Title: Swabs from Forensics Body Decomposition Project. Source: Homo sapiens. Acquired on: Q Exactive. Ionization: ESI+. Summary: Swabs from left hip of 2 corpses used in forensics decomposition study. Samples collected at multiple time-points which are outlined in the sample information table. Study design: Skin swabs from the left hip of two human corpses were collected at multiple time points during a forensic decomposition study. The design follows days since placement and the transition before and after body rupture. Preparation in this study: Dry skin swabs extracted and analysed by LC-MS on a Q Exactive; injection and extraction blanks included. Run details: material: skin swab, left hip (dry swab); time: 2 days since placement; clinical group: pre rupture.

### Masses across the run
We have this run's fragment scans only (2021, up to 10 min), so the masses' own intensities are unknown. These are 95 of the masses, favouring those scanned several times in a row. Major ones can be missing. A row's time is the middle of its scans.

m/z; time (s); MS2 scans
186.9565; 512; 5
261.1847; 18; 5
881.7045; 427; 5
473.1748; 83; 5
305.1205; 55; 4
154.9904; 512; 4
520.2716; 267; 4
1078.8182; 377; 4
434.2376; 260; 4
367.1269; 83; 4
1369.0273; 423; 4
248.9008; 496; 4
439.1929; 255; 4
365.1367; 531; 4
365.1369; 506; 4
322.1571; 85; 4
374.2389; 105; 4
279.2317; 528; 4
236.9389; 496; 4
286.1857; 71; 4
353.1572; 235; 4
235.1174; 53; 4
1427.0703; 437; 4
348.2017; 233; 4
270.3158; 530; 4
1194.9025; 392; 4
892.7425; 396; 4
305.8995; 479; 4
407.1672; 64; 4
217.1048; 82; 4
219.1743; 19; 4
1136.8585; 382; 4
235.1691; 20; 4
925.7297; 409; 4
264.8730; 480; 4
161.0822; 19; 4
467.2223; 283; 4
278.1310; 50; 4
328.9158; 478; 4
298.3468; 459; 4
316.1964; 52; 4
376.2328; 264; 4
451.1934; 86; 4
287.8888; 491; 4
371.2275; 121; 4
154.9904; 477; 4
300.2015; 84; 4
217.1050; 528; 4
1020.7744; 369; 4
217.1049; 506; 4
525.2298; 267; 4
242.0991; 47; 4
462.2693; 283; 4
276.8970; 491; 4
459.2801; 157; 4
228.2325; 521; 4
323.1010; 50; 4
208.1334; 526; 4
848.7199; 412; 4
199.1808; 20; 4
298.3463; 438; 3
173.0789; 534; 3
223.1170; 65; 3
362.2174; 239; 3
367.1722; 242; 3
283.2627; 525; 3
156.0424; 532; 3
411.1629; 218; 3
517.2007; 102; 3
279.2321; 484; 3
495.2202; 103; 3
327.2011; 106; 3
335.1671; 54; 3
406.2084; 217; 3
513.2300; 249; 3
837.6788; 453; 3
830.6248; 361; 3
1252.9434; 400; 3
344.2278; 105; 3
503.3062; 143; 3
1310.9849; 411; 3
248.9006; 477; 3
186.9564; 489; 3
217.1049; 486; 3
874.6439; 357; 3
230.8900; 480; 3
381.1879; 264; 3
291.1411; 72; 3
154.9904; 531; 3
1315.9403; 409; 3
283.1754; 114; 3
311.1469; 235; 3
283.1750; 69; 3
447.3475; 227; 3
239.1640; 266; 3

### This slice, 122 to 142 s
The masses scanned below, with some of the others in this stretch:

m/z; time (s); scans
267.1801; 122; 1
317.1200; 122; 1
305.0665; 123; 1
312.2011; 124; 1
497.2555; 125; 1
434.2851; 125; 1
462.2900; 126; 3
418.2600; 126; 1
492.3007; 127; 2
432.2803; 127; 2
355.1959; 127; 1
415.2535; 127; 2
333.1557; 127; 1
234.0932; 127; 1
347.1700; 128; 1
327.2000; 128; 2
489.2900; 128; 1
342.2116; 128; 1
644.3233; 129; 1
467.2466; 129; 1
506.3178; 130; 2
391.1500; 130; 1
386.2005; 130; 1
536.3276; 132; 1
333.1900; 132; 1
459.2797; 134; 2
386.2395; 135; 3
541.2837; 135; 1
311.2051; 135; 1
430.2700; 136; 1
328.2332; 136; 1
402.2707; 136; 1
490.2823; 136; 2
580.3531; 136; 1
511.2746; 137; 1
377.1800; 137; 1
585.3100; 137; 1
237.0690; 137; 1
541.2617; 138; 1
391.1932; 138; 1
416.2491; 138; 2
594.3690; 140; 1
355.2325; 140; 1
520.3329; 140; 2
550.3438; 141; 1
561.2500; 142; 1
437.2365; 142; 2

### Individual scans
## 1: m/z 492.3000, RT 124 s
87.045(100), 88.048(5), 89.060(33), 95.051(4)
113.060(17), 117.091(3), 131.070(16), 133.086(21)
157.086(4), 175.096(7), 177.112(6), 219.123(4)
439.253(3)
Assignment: Tentatively OCCOCCOCCOCCOCCOOCCOCCOCCOCCOCCO or a related isomer (C20H42O12, [M+NH4]+). Estimated probability 0.52. Class: Organooxygen compounds.
Peak formulas, by exact mass: 219.123: C10H19O5+; 175.096: C8H15O4+; 157.086: C8H13O3+; 131.070: C6H11O3+; 113.060: C6H9O2+; 89.060: C4H9O2+; 87.045: C4H7O2+
Possible structures for C20H42O12 [M+NH4]+ (probability): 0.20 OCCOCCOCCOCCOCCOOCCOCCOCCOCCOCCO; 0.80 other

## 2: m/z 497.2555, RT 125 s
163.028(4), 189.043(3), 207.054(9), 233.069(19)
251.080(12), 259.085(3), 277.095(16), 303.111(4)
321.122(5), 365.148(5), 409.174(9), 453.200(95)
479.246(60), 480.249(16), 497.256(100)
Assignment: Elutes with scan 1, and together they fit one molecule, C20H42O12, as [M+NH4]+ there and [M+Na]+ here. That would make the ion C20H42NaO12+.

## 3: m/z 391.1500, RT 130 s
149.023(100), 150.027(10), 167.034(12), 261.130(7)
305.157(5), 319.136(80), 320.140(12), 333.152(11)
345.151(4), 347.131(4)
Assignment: Formula candidates: C15H29NaO8P+ 0.12. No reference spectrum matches.

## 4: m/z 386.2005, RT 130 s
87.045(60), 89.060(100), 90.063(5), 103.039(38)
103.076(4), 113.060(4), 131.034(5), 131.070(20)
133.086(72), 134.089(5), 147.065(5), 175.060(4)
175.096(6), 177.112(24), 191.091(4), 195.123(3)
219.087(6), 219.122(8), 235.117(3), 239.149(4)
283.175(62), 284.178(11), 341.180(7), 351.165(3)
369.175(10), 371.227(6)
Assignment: Likely formula C15H28O10 ([M+NH4]+, ion C15H32NO10+). A better scan would help confirm this. Estimated probability 0.80.
Peak formulas, by exact mass: 369.175: C15H29O10+ (NH3 lost); 341.180: C14H29O9+ (CH3NO lost); 283.175: C12H27O7+; 239.149: C10H23O6+; 219.122: C10H19O5+; 175.096: C8H15O4+; 175.060: C7H11O5+; 147.065: C6H11O4+; 131.070: C6H11O3+; 131.034: C5H7O4+; 103.039: C4H7O3+; 89.060: C4H9O2+; 87.045: C4H7O2+

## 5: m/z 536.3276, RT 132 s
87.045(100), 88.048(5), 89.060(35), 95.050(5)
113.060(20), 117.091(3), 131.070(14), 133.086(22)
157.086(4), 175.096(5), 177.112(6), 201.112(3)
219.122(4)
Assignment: Likely formula C22H46O13 ([M+NH4]+, ion C22H50NO13+). Estimated probability 0.84. Class: Organooxygen compounds.
Peak formulas, by exact mass: 175.096: C8H15O4+; 157.086: C8H13O3+; 131.070: C6H11O3+; 113.060: C6H9O2+; 95.050: C6H7O+; 89.060: C4H9O2+; 87.045: C4H7O2+

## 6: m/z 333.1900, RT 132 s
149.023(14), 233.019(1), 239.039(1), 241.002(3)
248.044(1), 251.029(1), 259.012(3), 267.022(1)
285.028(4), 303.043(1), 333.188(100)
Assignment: Ion formula probably C14H30NaO7+. This ion alone may not settle the call.

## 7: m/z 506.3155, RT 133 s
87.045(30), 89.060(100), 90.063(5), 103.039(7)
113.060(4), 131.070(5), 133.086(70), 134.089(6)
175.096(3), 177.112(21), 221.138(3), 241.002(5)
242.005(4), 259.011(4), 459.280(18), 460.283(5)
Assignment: Likely formula C21H44O12 ([M+NH4]+, ion C21H48NO12+). Estimated probability 0.87.
Peak formulas, by exact mass: 459.280: C20H43O11+ (CH5NO lost); 131.070: C6H11O3+; 103.039: C4H7O3+; 89.060: C4H9O2+; 87.045: C4H7O2+
Possible structures for C21H44O12 [M+NH4]+ (probability): 0.09 OCCOCCOCCOCCOCCOCOCCOCCOCCOCCOCCO (in silico); 0.08 OCCOCCOCC(COCCOCCO)(COCCOCCO)COCCOCCO; 0.04 OCCOCCOCCOCCOCCOCC(O)COCCOCCOCCOCCO (in silico); 0.79 other

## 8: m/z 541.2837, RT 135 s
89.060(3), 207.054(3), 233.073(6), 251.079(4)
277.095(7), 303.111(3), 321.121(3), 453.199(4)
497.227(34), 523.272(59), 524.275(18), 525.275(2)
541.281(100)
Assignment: Elutes with scan 5, and together they fit one molecule, C22H46O13, as [M+NH4]+ there and [M+Na]+ here. The ion is then C22H46NaO13+.

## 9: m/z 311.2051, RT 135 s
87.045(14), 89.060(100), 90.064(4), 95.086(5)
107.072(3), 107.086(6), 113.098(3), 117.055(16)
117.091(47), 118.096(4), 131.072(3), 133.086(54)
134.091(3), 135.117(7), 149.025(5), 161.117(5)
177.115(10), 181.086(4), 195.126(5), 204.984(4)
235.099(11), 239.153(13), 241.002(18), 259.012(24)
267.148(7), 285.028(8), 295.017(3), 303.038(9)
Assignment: Ion formula probably C14H31O7+. Estimated probability 0.57.
Peak formulas, by exact mass: 161.117: C8H17O3+; 135.117: C10H15+; 117.091: C6H13O2+; 117.055: C5H9O3+; 107.086: C8H11+; 95.086: C7H11+; 89.060: C4H9O2+; 87.045: C4H7O2+
Possible structures for C14H30O7 [M+H]+ (probability): 0.20 OCCOCCOCCCCOCCOCCOCCO; 0.10 CCOCCOCCOCCOCCOCCOCCO; 0.09 OCCOCCOCCCOCCCOCCOCCO; 0.61 other

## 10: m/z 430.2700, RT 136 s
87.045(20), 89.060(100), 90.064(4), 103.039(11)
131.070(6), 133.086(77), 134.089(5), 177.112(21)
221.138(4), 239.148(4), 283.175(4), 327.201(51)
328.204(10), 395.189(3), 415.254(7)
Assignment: Small ions: 103.039 C4H7O3+, 89.060 C4H9O2+, 87.045 C4H7O2+. Often a marker: 89.060 (polyethylene glycol unit); isomers are possible. No confident formula. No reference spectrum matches.

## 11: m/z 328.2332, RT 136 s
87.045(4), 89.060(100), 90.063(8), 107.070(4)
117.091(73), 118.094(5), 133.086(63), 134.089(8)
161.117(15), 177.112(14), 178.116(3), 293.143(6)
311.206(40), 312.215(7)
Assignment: [M+NH4]+ of C14H30O7, probably CCOCCOCCOCCOCCOCCOCCO. Estimated probability 0.72. Class: Organooxygen compounds.
Peak formulas, by exact mass: 311.206: C14H31O7+ (NH3 lost); 161.117: C8H17O3+; 117.091: C6H13O2+; 89.060: C4H9O2+; 87.045: C4H7O2+
Possible structures for C14H30O7 [M+NH4]+ (probability): 0.72 CCOCCOCCOCCOCCOCCOCCO; 0.28 other

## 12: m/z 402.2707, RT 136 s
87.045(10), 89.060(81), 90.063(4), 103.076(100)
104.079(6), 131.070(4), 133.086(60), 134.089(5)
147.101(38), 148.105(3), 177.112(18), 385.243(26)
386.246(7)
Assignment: [M+NH4]+ of C17H36O9, probably COCCOCCOCCOCCOCCOCCOCCOCCO. Estimated probability 0.77. Class: Organooxygen compounds.
Peak formulas, by exact mass: 385.243: C17H37O9+ (NH3 lost); 147.101: C7H15O3+; 131.070: C6H11O3+; 103.076: C5H11O2+; 89.060: C4H9O2+; 87.045: C4H7O2+
Possible structures for C17H36O9 [M+NH4]+ (probability): 0.77 COCCOCCOCCOCCOCCOCCOCCOCCO; 0.23 other

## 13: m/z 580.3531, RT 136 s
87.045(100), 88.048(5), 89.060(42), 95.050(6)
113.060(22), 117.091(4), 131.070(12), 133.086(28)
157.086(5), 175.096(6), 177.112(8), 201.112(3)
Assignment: Ion formula probably C24H54NO14+. Estimated probability 0.66. Class: Organooxygen compounds.
Peak formulas, by exact mass: 175.096: C8H15O4+; 157.086: C8H13O3+; 131.070: C6H11O3+; 117.091: C6H13O2+; 113.060: C6H9O2+; 95.050: C6H7O+; 89.060: C4H9O2+; 87.045: C4H7O2+
Possible structures for C24H50O14 [M+NH4]+ (probability): 0.20 OCCOCCOCCOCCOCCOCCOCCOCCOCCOCCOCCOCCOO; 0.04 OCCOCCOCCOCCOCCOCCOOCCOCCOCCOCCOCCOCCO; 0.76 other

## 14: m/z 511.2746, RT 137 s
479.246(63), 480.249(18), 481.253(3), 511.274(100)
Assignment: Likely formula C21H44O12 ([M+Na]+, ion C21H44NaO12+). This ion alone may not settle the call. Estimated probability 0.75.
Peak formulas, by exact mass: 511.274: C21H44NaO12+ precursor; 479.246: C20H40NaO11+ (CH4O lost)

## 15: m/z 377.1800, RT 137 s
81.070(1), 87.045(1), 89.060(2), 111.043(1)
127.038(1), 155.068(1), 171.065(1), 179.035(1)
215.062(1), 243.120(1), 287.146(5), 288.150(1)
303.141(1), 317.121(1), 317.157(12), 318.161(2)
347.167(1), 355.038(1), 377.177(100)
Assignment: Small ions: 89.060 C4H9O2+, 81.070 C6H9+. No confident formula. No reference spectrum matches.

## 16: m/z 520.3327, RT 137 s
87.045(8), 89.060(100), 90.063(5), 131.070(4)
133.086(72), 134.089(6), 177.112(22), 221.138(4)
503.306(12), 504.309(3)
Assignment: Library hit: undecaethylene glycol; C22H46O12; [M+NH4]+; OCCOCCOCCOCCOCCOCCOCCOCCOCCOCCOCCO. (Organooxygen compounds).
Peak formulas, by exact mass: 503.306: C22H47O12+ (NH3 lost); 221.138: C10H21O5+; 131.070: C6H11O3+; 89.060: C4H9O2+; 87.045: C4H7O2+

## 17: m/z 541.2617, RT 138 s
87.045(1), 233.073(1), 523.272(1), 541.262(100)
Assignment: Elutes with scan 16, and the two masses fit one molecule, C22H46O12, as [M+NH4]+ there and [M+K]+ here. So this ion is probably C22H46KO12+.
Peak formulas, by exact mass: 541.262: C22H46KO12+ precursor; 233.073: C15H14K+; 87.045: C4H7O2+

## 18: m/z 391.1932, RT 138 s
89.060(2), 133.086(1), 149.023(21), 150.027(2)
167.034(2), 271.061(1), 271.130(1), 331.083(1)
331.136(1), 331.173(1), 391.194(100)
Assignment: Ion formula probably C25H27O4+. A better scan would help confirm this. Estimated probability 0.57.
Peak formulas, by exact mass: 391.194: C25H27O4+ precursor; 167.034: C8H7O4+; 149.023: C8H5O3+

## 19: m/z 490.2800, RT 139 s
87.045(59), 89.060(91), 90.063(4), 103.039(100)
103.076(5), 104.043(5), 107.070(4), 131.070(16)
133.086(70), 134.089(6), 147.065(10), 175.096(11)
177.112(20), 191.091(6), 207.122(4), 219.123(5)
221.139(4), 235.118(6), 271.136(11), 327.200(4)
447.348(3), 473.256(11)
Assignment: Losses from the precursor: NH3 to 473.256. Formula candidates: C27H40NO7+ 0.68; C24H44NO7S+ 0.11. Top candidate: [M+NH4]+ of C27H36O7. Under C27H40NO7+: peaks explained: 473.256 C27H37O7+, 235.118 C10H19O6+, 219.123 C10H19O5+, 207.122 C9H19O5+, 191.091 C8H15O5+, 175.096 C8H15O4+, 147.065 C6H11O4+, 131.070 C6H11O3+, 103.076 C5H11O2+, 103.039 C4H7O3+, 87.045 C4H7O2+. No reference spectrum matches.

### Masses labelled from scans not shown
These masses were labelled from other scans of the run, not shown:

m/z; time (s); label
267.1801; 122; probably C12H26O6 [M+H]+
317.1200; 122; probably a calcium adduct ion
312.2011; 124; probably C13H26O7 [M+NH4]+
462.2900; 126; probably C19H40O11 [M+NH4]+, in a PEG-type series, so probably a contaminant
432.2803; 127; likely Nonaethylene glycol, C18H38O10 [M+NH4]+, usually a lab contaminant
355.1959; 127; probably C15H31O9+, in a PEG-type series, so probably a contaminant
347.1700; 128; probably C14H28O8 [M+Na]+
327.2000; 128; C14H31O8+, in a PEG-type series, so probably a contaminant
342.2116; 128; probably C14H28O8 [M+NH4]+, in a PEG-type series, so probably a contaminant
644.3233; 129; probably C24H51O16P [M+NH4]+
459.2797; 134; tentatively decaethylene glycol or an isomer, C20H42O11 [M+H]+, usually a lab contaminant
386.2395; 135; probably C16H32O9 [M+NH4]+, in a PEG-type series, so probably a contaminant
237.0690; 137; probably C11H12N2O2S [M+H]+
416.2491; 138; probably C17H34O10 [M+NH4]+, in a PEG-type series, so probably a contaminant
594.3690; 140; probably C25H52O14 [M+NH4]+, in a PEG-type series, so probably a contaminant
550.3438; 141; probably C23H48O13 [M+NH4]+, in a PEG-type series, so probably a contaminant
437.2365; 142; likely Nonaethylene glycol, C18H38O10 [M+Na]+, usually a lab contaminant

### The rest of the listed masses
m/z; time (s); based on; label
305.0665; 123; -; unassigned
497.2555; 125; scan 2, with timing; probably [M+Na]+ of the molecule that gives 492.3007 (tentatively OCCOCCOCCOCCOCCOOCCOCCOCCOCCOCCO or an isomer), usually a lab contaminant
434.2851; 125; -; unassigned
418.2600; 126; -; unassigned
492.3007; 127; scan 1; tentatively OCCOCCOCCOCCOCCOOCCOCCOCCOCCOCCO or an isomer, C20H42O12 [M+NH4]+, usually a lab contaminant
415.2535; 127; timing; probably [M+H]+ of the molecule that gives 432.2803 (likely Nonaethylene glycol), usually a lab contaminant
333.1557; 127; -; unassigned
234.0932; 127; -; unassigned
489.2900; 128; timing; probably [M+H]+ of the molecule that gives 506.3178 (C21H44O12), in a PEG-type series, so probably a contaminant
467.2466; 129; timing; probably [M+Na]+ of the molecule that gives 462.2900 (C19H40O11), in a PEG-type series, so probably a contaminant
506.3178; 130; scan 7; probably C21H44O12 [M+NH4]+, in a PEG-type series, so probably a contaminant
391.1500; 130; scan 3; unassigned
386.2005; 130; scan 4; probably C15H28O10 [M+NH4]+
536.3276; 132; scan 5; probably C22H46O13 [M+NH4]+, in a PEG-type series, so probably a contaminant
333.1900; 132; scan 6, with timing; probably [M+Na]+ of the molecule that gives 328.2332 (likely CCOCCOCCOCCOCCOCCOCCO), usually a lab contaminant
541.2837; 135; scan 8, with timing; probably [M+Na]+ of the molecule that gives 536.3276 (C22H46O13), in a PEG-type series, so probably a contaminant
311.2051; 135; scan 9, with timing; probably [M+H]+ of the molecule that gives 328.2332 (likely CCOCCOCCOCCOCCOCCOCCO), usually a lab contaminant
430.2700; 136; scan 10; unassigned
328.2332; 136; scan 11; likely CCOCCOCCOCCOCCOCCOCCO, C14H30O7 [M+NH4]+, usually a lab contaminant
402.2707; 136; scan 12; likely COCCOCCOCCOCCOCCOCCOCCOCCO, C17H36O9 [M+NH4]+, usually a lab contaminant
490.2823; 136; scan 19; unassigned
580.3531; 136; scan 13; tentatively C24H54NO14+, in a PEG-type series, so probably a contaminant
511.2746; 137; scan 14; probably C21H44O12 [M+Na]+, in a PEG-type series, so probably a contaminant
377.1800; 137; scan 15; unassigned
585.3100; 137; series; probably an ethoxylated polymer, in a series 44.026 Da apart in neutral mass
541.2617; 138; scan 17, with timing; probably [M+K]+ of the molecule that gives 520.3329 (putatively undecaethylene glycol), usually a lab contaminant
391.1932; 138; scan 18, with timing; tentatively C25H27O4+, though it may just be [M+Na]+ of the molecule that gives 386.2395 (C16H32O9)
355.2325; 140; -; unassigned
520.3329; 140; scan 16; putatively undecaethylene glycol, C22H46O12 [M+NH4]+, usually a lab contaminant
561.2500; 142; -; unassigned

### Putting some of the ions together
- At 126 s, 2 masses probably come from one molecule, C19H40O11, in a PEG-type series, so probably a contaminant: 462.2900 [M+NH4]+ and 467.2466 [M+Na]+.
- At 127 s, 2 masses probably come from one molecule, tentatively OCCOCCOCCOCCOCCOOCCOCCOCCOCCOCCO or an isomer (C20H42O12), usually a lab contaminant: 492.3007 [M+NH4]+ and 497.2555 [M+Na]+.
- At 127 s, 2 masses probably come from one molecule, likely Nonaethylene glycol (C18H38O10), usually a lab contaminant: 432.2803 [M+NH4]+ and 415.2535 [M+H]+.
- At 130 s, 2 masses probably come from one molecule, C21H44O12, in a PEG-type series, so probably a contaminant: 506.3178 [M+NH4]+ and 489.2900 [M+H]+.
- At 132 s, 2 masses probably come from one molecule, C22H46O13, in a PEG-type series, so probably a contaminant: 536.3276 [M+NH4]+ and 541.2837 [M+Na]+.
- At 136 s, 3 masses probably come from one molecule, likely CCOCCOCCOCCOCCOCCOCCO (C14H30O7), usually a lab contaminant: 328.2332 [M+NH4]+, 311.2051 [M+H]+ and 333.1900 [M+Na]+.
- At 140 s, 2 masses probably come from one molecule, putatively undecaethylene glycol (C22H46O12), usually a lab contaminant: 520.3329 [M+NH4]+ and 541.2617 [M+K]+.